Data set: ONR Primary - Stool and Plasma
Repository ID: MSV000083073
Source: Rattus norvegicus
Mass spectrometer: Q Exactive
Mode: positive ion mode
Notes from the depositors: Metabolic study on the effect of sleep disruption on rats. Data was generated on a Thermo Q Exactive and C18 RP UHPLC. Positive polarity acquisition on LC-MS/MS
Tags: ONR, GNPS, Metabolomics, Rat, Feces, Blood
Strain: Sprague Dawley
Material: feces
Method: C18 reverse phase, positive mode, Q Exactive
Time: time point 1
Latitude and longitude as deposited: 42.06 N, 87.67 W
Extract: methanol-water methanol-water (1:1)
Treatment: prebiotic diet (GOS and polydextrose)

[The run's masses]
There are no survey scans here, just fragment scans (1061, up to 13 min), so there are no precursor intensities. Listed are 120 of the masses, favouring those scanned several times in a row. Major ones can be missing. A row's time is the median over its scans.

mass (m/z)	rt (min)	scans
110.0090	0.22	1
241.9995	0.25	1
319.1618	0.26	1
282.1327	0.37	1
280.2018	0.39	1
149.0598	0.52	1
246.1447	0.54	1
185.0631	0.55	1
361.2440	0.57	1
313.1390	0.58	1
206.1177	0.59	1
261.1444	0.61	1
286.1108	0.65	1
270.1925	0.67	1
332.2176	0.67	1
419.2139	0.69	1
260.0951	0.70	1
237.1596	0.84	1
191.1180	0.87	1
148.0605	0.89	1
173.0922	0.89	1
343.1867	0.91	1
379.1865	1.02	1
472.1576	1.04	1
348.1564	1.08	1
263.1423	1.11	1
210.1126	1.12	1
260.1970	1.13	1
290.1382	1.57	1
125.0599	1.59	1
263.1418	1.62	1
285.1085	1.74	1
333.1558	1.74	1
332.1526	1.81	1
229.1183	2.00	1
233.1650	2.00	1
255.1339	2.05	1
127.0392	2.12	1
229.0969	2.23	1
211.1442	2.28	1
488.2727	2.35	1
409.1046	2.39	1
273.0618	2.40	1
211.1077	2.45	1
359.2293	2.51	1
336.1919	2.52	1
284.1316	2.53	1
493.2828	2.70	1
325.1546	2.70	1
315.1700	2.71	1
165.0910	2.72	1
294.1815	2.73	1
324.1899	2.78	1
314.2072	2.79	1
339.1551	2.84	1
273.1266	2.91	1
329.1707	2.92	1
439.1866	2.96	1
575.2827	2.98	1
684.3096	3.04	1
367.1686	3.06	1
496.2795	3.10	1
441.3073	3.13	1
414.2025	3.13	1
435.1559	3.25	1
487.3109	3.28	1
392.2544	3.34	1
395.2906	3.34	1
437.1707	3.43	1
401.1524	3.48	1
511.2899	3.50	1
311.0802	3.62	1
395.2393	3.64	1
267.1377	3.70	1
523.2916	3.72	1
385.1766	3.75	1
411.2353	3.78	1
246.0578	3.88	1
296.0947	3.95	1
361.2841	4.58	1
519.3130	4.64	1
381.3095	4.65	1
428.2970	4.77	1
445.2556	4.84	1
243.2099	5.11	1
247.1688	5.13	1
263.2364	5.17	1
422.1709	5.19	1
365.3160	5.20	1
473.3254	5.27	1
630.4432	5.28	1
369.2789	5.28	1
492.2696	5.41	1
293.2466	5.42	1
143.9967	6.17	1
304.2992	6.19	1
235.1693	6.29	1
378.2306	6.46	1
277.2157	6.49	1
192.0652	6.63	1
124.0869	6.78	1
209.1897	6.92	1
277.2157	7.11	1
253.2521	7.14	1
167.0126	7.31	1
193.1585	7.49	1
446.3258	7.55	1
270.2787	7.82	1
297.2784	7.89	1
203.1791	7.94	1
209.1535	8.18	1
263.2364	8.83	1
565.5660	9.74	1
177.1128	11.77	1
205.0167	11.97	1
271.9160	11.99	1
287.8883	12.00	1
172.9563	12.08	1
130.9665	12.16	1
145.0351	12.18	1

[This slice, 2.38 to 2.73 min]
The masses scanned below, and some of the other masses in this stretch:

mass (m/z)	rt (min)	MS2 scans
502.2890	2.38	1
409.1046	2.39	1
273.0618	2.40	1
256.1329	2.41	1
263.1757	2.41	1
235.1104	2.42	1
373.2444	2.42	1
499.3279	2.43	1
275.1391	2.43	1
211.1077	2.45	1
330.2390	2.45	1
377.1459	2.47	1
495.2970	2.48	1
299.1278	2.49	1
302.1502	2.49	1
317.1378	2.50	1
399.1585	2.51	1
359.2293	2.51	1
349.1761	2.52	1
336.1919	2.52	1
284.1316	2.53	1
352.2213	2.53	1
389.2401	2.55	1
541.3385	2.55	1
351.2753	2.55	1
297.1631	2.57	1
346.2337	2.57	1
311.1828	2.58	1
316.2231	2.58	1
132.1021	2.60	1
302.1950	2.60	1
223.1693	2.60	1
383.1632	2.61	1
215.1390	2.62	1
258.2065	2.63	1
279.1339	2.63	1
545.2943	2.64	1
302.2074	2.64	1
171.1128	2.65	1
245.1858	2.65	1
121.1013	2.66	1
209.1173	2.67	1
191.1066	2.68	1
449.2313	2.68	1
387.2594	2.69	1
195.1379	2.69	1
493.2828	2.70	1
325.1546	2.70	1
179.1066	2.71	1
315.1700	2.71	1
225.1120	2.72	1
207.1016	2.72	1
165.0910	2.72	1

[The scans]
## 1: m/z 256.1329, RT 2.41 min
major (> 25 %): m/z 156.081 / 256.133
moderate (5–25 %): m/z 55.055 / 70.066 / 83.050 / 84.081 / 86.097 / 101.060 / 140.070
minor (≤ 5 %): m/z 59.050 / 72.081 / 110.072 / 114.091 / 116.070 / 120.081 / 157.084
Likely formula C16H18NO2 ([M]+, ion C16H18NO2+). Estimated probability 0.92. Class: Pyridines and derivatives.
Chance of each structure for C16H18NO2 [M]+: O=C(O)CCCC[n+]1ccc(-c2ccccc2)cc1 (in silico), p=0.18; O=C(O)CCCC[n+]1cccc(-c2ccccc2)c1 (in silico), p=0.03; none of these, p=0.79
Peak assignments: 55.055 = C4H7+; 70.066 = C4H8N+; 72.081 = C4H10N+; 83.050 = C5H7O+; 84.081 = C5H10N+; 86.097 = C5H12N+; 101.060 = C5H9O2+; 120.081 = C8H10N+; 140.070 = C7H10NO2+; 156.081 = C11H10N+; 256.133 = C16H18NO2+ (precursor)

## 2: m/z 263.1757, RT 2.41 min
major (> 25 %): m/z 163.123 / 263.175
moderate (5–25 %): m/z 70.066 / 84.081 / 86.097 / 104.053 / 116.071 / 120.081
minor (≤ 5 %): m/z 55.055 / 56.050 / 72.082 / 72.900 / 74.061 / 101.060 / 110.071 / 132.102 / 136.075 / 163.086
The ion is C15H23N2O2+. Estimated probability 0.96.
Chance of each structure: CN1CCCC1c1ccc[n+](CCCCC(=O)O)c1 as [M]+ (in silico), p=0.10; 5-hydroxy-1-(4-phenylpiperazin-1-yl)pentan-1-one, O=C(CCCCO)N1CCN(c2ccccc2)CC1 as [M+H]+, p=0.05; O=C(CCCCO)N1CCCCC1c1cccnc1 as [M+H]+ (in silico), p=0.03; none of these, p=0.82
Peak assignments: 55.055 = C4H7+; 56.050 = C3H6N+; 70.066 = C4H8N+; 72.082 = C4H10N+; 74.061 = C3H8NO+; 84.081 = C5H10N+; 86.097 = C5H12N+; 101.060 = C5H9O2+; 116.071 = C5H10NO2+; 120.081 = C8H10N+; 132.102 = C6H14NO2+; 136.075 = C8H10NO+; 163.086 = C9H11N2O+; 163.123 = C10H15N2+; 263.175 = C15H23N2O2+ (precursor)

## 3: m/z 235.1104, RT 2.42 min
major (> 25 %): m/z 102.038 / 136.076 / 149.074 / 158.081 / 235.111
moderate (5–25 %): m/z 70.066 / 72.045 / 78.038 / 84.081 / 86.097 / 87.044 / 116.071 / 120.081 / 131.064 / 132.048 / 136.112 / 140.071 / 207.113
Likely formula C9H18N2O3S ([M+H]+, ion C9H19N2O3S+). Estimated probability 0.94. Class: Carboxylic acids and derivatives.
Peak assignments: 70.066 = C4H8N+; 72.045 = C3H6NO+; 78.038 = C2H8NS+; 84.081 = C5H10N+; 86.097 = C5H12N+; 87.044 = C4H7O2+; 102.038 = C4H8NS+; 116.071 = C5H10NO2+; 120.081 = C8H10N+; 131.064 = C5H11N2S+; 132.048 = C5H10NOS+; 136.076 = C8H10NO+; 136.112 = C9H14N+; 140.071 = C7H10NO2+; 149.074 = C5H13N2OS+ (loss of C4H6O2); 158.081 = C7H12NO3+ (loss of C2H7NS); 235.111 = C9H19N2O3S+ (precursor)

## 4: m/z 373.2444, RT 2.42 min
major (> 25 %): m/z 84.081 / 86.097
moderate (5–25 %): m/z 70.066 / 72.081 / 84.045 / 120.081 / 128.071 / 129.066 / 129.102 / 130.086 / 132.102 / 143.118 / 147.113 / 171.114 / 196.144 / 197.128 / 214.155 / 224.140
Likely formula C17H32N4O5 ([M+H]+, ion C17H33N4O5+). Estimated probability 0.94.
Peak assignments: 70.066 = C4H8N+; 72.081 = C4H10N+; 84.045 = C4H6NO+; 84.081 = C5H10N+; 86.097 = C5H12N+; 120.081 = C8H10N+; 128.071 = C6H10NO2+; 129.066 = C5H9N2O2+; 129.102 = C6H13N2O+; 130.086 = C6H12NO2+; 132.102 = C6H14NO2+; 143.118 = C7H15N2O+; 147.113 = C6H15N2O2+; 171.114 = C8H15N2O2+; 196.144 = C10H18N3O+; 197.128 = C10H17N2O2+; 214.155 = C10H20N3O2+; 224.140 = C11H18N3O2+

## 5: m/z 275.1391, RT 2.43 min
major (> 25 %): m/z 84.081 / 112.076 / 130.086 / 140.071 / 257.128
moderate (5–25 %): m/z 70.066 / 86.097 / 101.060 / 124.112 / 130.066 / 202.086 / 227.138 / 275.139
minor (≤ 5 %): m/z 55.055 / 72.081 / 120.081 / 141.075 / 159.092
Likely formula C15H18N2O3 ([M+H]+, ion C15H19N2O3+). Estimated probability 0.94.
Chance of each structure for C15H18N2O3 [M+H]+: O=C(O)CCCCNCC(=O)c1c[nH]c2ccccc12 (in silico), p=0.10; none of these, p=0.90
Peak assignments: 55.055 = C4H7+; 70.066 = C4H8N+; 72.081 = C4H10N+; 84.081 = C5H10N+; 86.097 = C5H12N+; 101.060 = C5H9O2+; 112.076 = C6H10NO+; 124.112 = C8H14N+; 130.066 = C9H8N+; 130.086 = C6H12NO2+; 140.071 = C7H10NO2+; 159.092 = C10H11N2+; 202.086 = C12H12NO2+ (loss of C3H7NO); 257.128 = C15H17N2O2+ (loss of H2O); 275.139 = C15H19N2O3+ (precursor)

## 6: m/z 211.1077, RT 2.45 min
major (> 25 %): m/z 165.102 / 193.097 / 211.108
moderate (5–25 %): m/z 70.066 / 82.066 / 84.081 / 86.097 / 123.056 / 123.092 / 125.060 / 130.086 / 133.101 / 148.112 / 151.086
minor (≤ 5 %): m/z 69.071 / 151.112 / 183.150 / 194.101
Likely formula C10H14N2O3 ([M+H]+, ion C10H15N2O3+). Estimated probability 0.82.
Chance of each structure for C10H14N2O3 [M+H]+: Pelopurin A, O=C1C2CCCN2C(=O)C2(O)CCCN12, p=0.25; none of these, p=0.75
Peak assignments: 69.071 = C5H9+; 70.066 = C4H8N+; 82.066 = C5H8N+; 84.081 = C5H10N+; 86.097 = C5H12N+; 123.056 = C6H7N2O+ (loss of C4H8O2); 123.092 = C7H11N2+ (loss of C3H4O3); 125.060 = C7H9O2+ (loss of C3H6N2O); 130.086 = C6H12NO2+ (loss of C4H3NO); 151.086 = C8H11N2O+ (loss of C2H4O2); 165.102 = C9H13N2O+ (loss of CH2O2); 193.097 = C10H13N2O2+ (loss of H2O); 211.108 = C10H15N2O3+ (precursor)

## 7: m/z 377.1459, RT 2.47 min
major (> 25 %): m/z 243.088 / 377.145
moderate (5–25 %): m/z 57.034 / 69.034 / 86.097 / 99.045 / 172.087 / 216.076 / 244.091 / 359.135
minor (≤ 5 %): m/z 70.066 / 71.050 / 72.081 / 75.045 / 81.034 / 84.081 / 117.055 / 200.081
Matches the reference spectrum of Riboflavin. Formula C17H20N4O6, ion [M+H]+, structure Cc1cc2nc3c(O)nc(=O)nc-3n(CC(O)C(O)C(O)CO)c2cc1C. Belongs to Organoheterocyclic compounds > Pteridines and derivatives.
Peak assignments: 57.034 = C3H5O+; 69.034 = C4H5O+; 71.050 = C4H7O+; 75.045 = C3H7O2+; 81.034 = C5H5O+; 99.045 = C5H7O2+; 117.055 = C5H9O3+; 172.087 = C10H10N3+; 216.076 = C11H10N3O2+; 359.135 = C17H19N4O5+ (loss of H2O); 377.145 = C17H21N4O6+ (precursor)

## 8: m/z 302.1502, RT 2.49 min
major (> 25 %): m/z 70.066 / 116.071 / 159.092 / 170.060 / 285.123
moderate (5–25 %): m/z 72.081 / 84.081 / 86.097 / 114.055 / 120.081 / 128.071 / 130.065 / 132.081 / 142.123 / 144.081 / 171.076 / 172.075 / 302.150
[M+H]+ of C16H19N3O3: trp-pro, NC(Cc1c[nH]c2ccccc12)C(=O)N1CCCC1C(=O)O, or an isomer much like it. Estimated probability 0.91. Class: Carboxylic acids and derivatives.
Peak assignments: 70.066 = C4H8N+; 72.081 = C4H10N+; 84.081 = C5H10N+; 86.097 = C5H12N+; 114.055 = C5H8NO2+; 116.071 = C5H10NO2+; 120.081 = C8H10N+; 128.071 = C6H10NO2+; 130.065 = C9H8N+; 132.081 = C9H10N+; 142.123 = C8H16NO+; 144.081 = C10H10N+; 159.092 = C10H11N2+; 170.060 = C11H8NO+; 171.076 = C7H11N2O3+; 172.075 = C11H10NO+; 285.123 = C16H17N2O3+ (loss of NH3); 302.150 = C16H20N3O3+ (precursor)

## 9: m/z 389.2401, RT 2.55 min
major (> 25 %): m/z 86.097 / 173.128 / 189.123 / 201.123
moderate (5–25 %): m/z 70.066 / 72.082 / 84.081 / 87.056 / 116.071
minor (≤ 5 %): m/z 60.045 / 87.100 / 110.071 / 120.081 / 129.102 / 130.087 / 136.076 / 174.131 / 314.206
Likely formula C17H32N4O6 ([M+H]+, ion C17H33N4O6+). Estimated probability 0.96. Class: Polypeptides.
Chance of each structure for C17H32N4O6 [M+H]+: CC(C)CC(NC(=O)C(N)CO)C(=O)NC(CC(C)C)C(=O)NCC(=O)O (in silico), p=0.12; CCC(C)C(NC(=O)C(N)CO)C(=O)NC(CC(C)C)C(=O)NCC(=O)O (in silico), p=0.03; none of these, p=0.85
Peak assignments: 70.066 = C4H8N+; 72.082 = C4H10N+; 84.081 = C5H10N+; 86.097 = C5H12N+; 87.056 = C3H7N2O+; 116.071 = C5H10NO2+; 120.081 = C8H10N+; 129.102 = C6H13N2O+; 173.128 = C8H17N2O2+; 189.123 = C8H17N2O3+; 201.123 = C9H17N2O3+

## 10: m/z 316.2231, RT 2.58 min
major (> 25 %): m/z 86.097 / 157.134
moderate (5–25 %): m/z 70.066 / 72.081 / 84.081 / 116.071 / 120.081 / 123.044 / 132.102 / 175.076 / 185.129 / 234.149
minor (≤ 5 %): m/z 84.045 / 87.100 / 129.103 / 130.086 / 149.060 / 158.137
Likely formula C15H29N3O4 ([M+H]+, ion C15H30N3O4+). Estimated probability 0.96.
Chance of each structure for C15H29N3O4 [M+H]+: Ala-Ile-Ile, CCC(C)C(NC(=O)C(NC(=O)C(C)N)C(C)CC)C(=O)O, p=0.08; Ala-Ile-Leu, CCC(C)C(NC(=O)C(C)N)C(=O)NC(CC(C)C)C(=O)O, p=0.06; Ala-Leu-Ile, CCC(C)C(NC(=O)C(CC(C)C)NC(=O)C(C)N)C(=O)O, p=0.05; Ala-Leu-Leu, CC(C)CC(NC(=O)C(CC(C)C)NC(=O)C(C)N)C(=O)O, p=0.03; none of these, p=0.78
Peak assignments: 70.066 = C4H8N+; 72.081 = C4H10N+; 84.081 = C5H10N+; 86.097 = C5H12N+; 116.071 = C5H10NO2+; 120.081 = C8H10N+; 123.044 = C7H7O2+; 129.103 = C6H13N2O+; 130.086 = C6H12NO2+; 132.102 = C6H14NO2+; 149.060 = C9H9O2+; 157.134 = C8H17N2O+; 185.129 = C9H17N2O2+; 234.149 = C14H20NO2+

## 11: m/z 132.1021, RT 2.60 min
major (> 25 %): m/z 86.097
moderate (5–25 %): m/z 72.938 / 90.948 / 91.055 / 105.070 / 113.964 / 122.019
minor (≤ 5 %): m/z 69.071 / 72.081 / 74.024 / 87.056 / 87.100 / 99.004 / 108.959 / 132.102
Likely formula C6H13NO2 ([M+H]+, ion C6H14NO2+). Estimated probability 0.97. Class: Carboxylic acids and derivatives.
Chance of each structure for C6H13NO2 [M+H]+: Leucine, CC(C)CC(N)C(=O)O, p=0.28; Isoleucine, CCC(C)C(N)C(=O)O, p=0.12; Norleucine, CCCCC(N)C(=O)O, p=0.05; none of these, p=0.55
Peak assignments: 69.071 = C5H9+ (loss of CH5NO2); 72.081 = C4H10N+ (loss of C2H4O2); 86.097 = C5H12N+ (loss of CH2O2); 132.102 = C6H14NO2+ (precursor)

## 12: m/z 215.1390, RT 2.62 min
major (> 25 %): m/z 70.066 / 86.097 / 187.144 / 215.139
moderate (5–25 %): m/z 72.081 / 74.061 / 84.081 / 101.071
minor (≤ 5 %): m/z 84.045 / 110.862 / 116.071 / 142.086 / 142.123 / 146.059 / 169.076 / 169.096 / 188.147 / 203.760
The ion is C10H19N2O3+. Estimated probability 1.00.
Peak assignments: 70.066 = C4H8N+; 72.081 = C4H10N+; 74.061 = C3H8NO+; 84.045 = C4H6NO+; 84.081 = C5H10N+; 86.097 = C5H12N+; 101.071 = C4H9N2O+; 116.071 = C5H10NO2+ (loss of C5H9NO); 187.144 = C9H19N2O2+ (loss of CO); 215.139 = C10H19N2O3+ (precursor)

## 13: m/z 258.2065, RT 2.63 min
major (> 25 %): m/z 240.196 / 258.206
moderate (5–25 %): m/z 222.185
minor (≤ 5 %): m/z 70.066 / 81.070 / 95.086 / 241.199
Likely formula C14H27NO3 ([M+H]+, ion C14H28NO3+). Estimated probability 0.95.
Chance of each structure for C14H27NO3 [M+H]+: CC1NC(CCCCCCCC(=O)O)CCC1O, p=0.21; none of these, p=0.79
Peak assignments: 70.066 = C4H8N+; 222.185 = C14H24NO+ (loss of 2 H2O); 240.196 = C14H26NO2+ (loss of H2O); 258.206 = C14H28NO3+ (precursor)

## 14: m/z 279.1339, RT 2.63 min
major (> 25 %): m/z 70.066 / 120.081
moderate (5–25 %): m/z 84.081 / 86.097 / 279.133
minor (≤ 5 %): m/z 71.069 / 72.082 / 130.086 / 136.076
Tentatively prolyltyrosine, O=C(O)C(Cc1ccc(O)cc1)NC(=O)C1CCCN1 or a related isomer (C14H18N2O4, [M+H]+). Estimated probability 0.64. Class: Carboxylic acids and derivatives.
Peak assignments: 70.066 = C4H8N+; 84.081 = C5H10N+; 86.097 = C5H12N+; 120.081 = C8H10N+; 279.133 = C14H19N2O4+ (precursor)

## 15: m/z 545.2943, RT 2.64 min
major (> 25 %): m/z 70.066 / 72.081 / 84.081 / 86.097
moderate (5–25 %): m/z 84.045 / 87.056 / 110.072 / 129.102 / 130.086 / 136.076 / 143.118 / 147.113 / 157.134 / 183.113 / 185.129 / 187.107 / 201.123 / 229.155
By mass alone: 147.113 C6H15N2O2+, 136.076 C8H10NO+, 87.056 C3H7N2O+, 86.097 C5H12N+, 84.081 C5H10N+, 84.045 C4H6NO+, 72.081 C4H10N+, 70.066 C4H8N+. Possible markers: 86.097 (leucine or isoleucine immonium), 84.081 (lysine or pipecolate immonium), 70.066 (proline immonium). No confident formula. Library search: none.

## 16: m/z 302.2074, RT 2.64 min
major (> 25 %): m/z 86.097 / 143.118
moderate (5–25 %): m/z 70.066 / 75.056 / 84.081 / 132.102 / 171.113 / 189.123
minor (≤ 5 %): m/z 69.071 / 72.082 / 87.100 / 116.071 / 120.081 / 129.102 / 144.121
Likely formula C14H27N3O4 ([M+H]+, ion C14H28N3O4+). Estimated probability 0.99.
Chance of each structure for C14H27N3O4 [M+H]+: Gly-Ile-Ile, CCC(C)C(NC(=O)C(NC(=O)CN)C(C)CC)C(=O)O, p=0.17; Gly-Leu-Ile, CCC(C)C(NC(=O)C(CC(C)C)NC(=O)CN)C(=O)O, p=0.05; Gly-Ile-Leu, CCC(C)C(NC(=O)CN)C(=O)NC(CC(C)C)C(=O)O, p=0.04; none of these, p=0.74
Peak assignments: 70.066 = C4H8N+; 75.056 = C2H7N2O+; 84.081 = C5H10N+; 86.097 = C5H12N+; 120.081 = C8H10N+; 132.102 = C6H14NO2+; 143.118 = C7H15N2O+; 171.113 = C8H15N2O2+; 189.123 = C8H17N2O3+

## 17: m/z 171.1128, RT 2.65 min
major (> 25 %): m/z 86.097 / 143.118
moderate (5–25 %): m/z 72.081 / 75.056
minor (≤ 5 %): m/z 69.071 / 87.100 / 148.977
The ion is C8H15N2O2+. Estimated probability 1.00. Class: Carboxylic acids and derivatives.
Peak assignments: 69.071 = C5H9+; 72.081 = C4H10N+ (loss of C4H5NO2); 75.056 = C2H7N2O+ (loss of C6H8O); 86.097 = C5H12N+ (loss of C3H3NO2); 143.118 = C7H15N2O+ (loss of CO)

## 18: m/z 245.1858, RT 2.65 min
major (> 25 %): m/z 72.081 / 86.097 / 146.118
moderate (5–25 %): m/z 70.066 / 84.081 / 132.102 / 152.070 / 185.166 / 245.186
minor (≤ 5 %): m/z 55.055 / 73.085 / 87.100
Likely formula C12H24N2O3 ([M+H]+, ion C12H25N2O3+). Estimated probability 1.00. Class: Carboxylic acids and derivatives.
Peak assignments: 55.055 = C4H7+; 70.066 = C4H8N+; 72.081 = C4H10N+; 84.081 = C5H10N+; 86.097 = C5H12N+; 132.102 = C6H14NO2+; 146.118 = C7H16NO2+ (loss of C5H9NO); 185.166 = C10H21N2O+ (loss of C2H4O2); 245.186 = C12H25N2O3+ (precursor)

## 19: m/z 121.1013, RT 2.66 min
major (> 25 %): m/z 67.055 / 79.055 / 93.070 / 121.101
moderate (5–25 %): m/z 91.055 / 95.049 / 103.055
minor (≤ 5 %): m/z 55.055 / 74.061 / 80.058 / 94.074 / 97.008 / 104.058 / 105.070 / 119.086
The ion is C9H13+. Estimated probability 1.00.
Peak assignments: 55.055 = C4H7+ (loss of C5H6); 67.055 = C5H7+ (loss of C4H6); 79.055 = C6H7+ (loss of C3H6); 91.055 = C7H7+ (loss of C2H6); 93.070 = C7H9+ (loss of C2H4); 121.101 = C9H13+ (precursor)

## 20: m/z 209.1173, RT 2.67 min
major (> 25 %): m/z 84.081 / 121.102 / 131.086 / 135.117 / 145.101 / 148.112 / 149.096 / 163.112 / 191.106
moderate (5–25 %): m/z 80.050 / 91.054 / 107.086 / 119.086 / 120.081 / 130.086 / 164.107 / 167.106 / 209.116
Mass differences fit H2O to 191.106, CH2O2 to 163.112, C2H4O2 to 149.096, CH2O2 + H2O to 145.101. By mass alone: 148.112 C10H14N+, 145.101 C11H13+, 135.117 C10H15+, 131.086 C10H11+, 121.102 C9H13+, 119.086 C9H11+, 107.086 C8H11+, 91.054 C7H7+, 84.081 C5H10N+. Possible markers: 91.054 (benzyl or tropylium), 84.081 (lysine or pipecolate immonium). No confident formula. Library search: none.

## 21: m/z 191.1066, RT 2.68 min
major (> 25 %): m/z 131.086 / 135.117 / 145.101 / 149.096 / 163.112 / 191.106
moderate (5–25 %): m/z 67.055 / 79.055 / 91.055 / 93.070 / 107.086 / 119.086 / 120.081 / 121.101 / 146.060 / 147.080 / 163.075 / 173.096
The ion is C12H15O2+. May be an in-source fragment. Estimated probability 1.00.
Peak assignments: 67.055 = C5H7+; 79.055 = C6H7+; 91.055 = C7H7+; 93.070 = C7H9+ (loss of C5H6O2); 107.086 = C8H11+ (loss of C4H4O2); 119.086 = C9H11+ (loss of C3H4O2); 121.101 = C9H13+ (loss of C3H2O2); 131.086 = C10H11+ (loss of C2H4O2); 135.117 = C10H15+ (loss of C2O2); 145.101 = C11H13+ (loss of CH2O2); 147.080 = C10H11O+ (loss of C2H4O); 149.096 = C10H13O+ (loss of C2H2O); 163.075 = C10H11O2+ (loss of C2H4); 163.112 = C11H15O+ (loss of CO); 173.096 = C12H13O+ (loss of H2O); 191.106 = C12H15O2+ (precursor)

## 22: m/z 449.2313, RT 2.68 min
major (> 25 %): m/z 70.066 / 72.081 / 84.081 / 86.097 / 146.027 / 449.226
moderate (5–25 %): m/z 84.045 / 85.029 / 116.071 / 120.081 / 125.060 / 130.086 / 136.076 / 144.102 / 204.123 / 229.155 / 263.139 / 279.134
By mass alone: 144.102 C7H14NO2+, 125.060 C7H9O2+, 120.081 C8H10N+, 116.071 C5H10NO2+, 86.097 C5H12N+, 85.029 C4H5O2+, 84.081 C5H10N+, 84.045 C4H6NO+, 72.081 C4H10N+, 70.066 C4H8N+. Possible markers: 120.081 (phenylalanine immonium), 86.097 (leucine or isoleucine immonium), 84.081 (lysine or pipecolate immonium). No confident formula. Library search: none.

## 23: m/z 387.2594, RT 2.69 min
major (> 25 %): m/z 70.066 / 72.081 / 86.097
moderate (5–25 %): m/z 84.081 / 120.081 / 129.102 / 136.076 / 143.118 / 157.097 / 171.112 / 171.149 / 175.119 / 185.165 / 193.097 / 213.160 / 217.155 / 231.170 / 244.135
Likely formula C18H34N4O5 ([M+H]+, ion C18H35N4O5+). Estimated probability 0.91. Class: Polypeptides.
Chance of each structure for C18H34N4O5 [M+H]+: CCC(C)C(NC(=O)C(NC(=O)C(NC(=O)CN)C(C)C)C(C)C)C(=O)O (in silico), p=0.08; CC(C)CC(NC(=O)C(NC(=O)C(NC(=O)CN)C(C)C)C(C)C)C(=O)O (in silico), p=0.03; none of these, p=0.89
Peak assignments: 70.066 = C4H8N+; 72.081 = C4H10N+; 84.081 = C5H10N+; 86.097 = C5H12N+; 120.081 = C8H10N+; 129.102 = C6H13N2O+; 136.076 = C8H10NO+; 143.118 = C7H15N2O+; 157.097 = C7H13N2O2+; 171.112 = C8H15N2O2+; 171.149 = C9H19N2O+; 175.119 = C6H15N4O2+; 185.165 = C10H21N2O+; 193.097 = C10H13N2O2+; 213.160 = C11H21N2O2+; 217.155 = C10H21N2O3+; 231.170 = C11H23N2O3+; 244.135 = C15H18NO2+

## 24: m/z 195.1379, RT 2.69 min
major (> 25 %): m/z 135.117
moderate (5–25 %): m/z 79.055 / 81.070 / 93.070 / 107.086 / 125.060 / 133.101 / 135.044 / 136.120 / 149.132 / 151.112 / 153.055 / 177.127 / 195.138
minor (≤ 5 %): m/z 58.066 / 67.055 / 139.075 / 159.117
The ion is C12H19O2+. Estimated probability 1.00.
Peak assignments: 79.055 = C6H7+; 81.070 = C6H9+; 93.070 = C7H9+; 107.086 = C8H11+ (loss of C4H8O2); 125.060 = C7H9O2+ (loss of C5H10); 133.101 = C10H13+ (loss of C2H6O2); 135.117 = C10H15+ (loss of C2H4O2); 139.075 = C8H11O2+ (loss of C4H8); 149.132 = C11H17+ (loss of CH2O2); 151.112 = C10H15O+ (loss of C2H4O); 159.117 = C12H15+ (loss of 2 H2O); 177.127 = C12H17O+ (loss of H2O); 195.138 = C12H19O2+ (precursor)

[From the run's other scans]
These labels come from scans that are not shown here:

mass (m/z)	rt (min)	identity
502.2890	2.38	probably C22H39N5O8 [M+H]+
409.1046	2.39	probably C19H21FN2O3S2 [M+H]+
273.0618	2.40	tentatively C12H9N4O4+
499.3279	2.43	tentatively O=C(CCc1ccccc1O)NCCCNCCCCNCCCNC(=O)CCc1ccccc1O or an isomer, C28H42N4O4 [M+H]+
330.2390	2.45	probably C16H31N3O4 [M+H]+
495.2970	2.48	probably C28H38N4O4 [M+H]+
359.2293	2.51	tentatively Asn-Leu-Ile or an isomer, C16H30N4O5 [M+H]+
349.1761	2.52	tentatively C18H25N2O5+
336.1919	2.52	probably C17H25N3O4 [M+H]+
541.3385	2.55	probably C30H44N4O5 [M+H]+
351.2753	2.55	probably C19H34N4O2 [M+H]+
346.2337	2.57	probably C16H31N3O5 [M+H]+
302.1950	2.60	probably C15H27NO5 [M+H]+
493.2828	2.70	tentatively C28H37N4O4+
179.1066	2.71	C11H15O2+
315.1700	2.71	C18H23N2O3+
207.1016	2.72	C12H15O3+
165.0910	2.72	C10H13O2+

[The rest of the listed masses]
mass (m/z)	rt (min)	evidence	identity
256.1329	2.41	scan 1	probably C16H18NO2 [M]+
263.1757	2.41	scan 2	C15H23N2O2+
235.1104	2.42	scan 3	probably C9H18N2O3S [M+H]+
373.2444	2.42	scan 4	probably C17H32N4O5 [M+H]+
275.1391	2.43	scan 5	probably C15H18N2O3 [M+H]+
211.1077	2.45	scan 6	probably C10H14N2O3 [M+H]+
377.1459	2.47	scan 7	putatively Riboflavin, C17H20N4O6 [M+H]+
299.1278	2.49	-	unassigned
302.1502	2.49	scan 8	trp-pro or an isomer, C16H19N3O3 [M+H]+
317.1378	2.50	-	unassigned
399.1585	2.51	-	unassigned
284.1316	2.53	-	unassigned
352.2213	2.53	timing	probably [M+Na]+ of the molecule that gives 330.2390 (C16H31N3O4)
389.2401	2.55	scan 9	probably C17H32N4O6 [M+H]+
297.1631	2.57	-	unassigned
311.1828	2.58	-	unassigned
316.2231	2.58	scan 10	probably C15H29N3O4 [M+H]+
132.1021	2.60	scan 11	probably C6H13NO2 [M+H]+
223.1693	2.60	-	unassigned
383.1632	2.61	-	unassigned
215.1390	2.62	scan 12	C10H19N2O3+
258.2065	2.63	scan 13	probably C14H27NO3 [M+H]+
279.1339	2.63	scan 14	tentatively prolyltyrosine or an isomer, C14H18N2O4 [M+H]+
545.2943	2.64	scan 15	unassigned
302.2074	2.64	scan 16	probably C14H27N3O4 [M+H]+
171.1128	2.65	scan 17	C8H15N2O2+
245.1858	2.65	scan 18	probably C12H24N2O3 [M+H]+
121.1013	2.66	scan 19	C9H13+
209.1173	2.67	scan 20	unassigned
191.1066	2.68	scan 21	C12H15O2+
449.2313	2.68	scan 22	unassigned
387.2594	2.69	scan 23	probably C18H34N4O5 [M+H]+
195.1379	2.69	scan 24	C12H19O2+
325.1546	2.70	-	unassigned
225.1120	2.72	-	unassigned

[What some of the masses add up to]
- At 2.45 min, 2 masses probably come from one molecule, C16H31N3O4: 330.2390 [M+H]+ and 352.2213 [M+Na]+.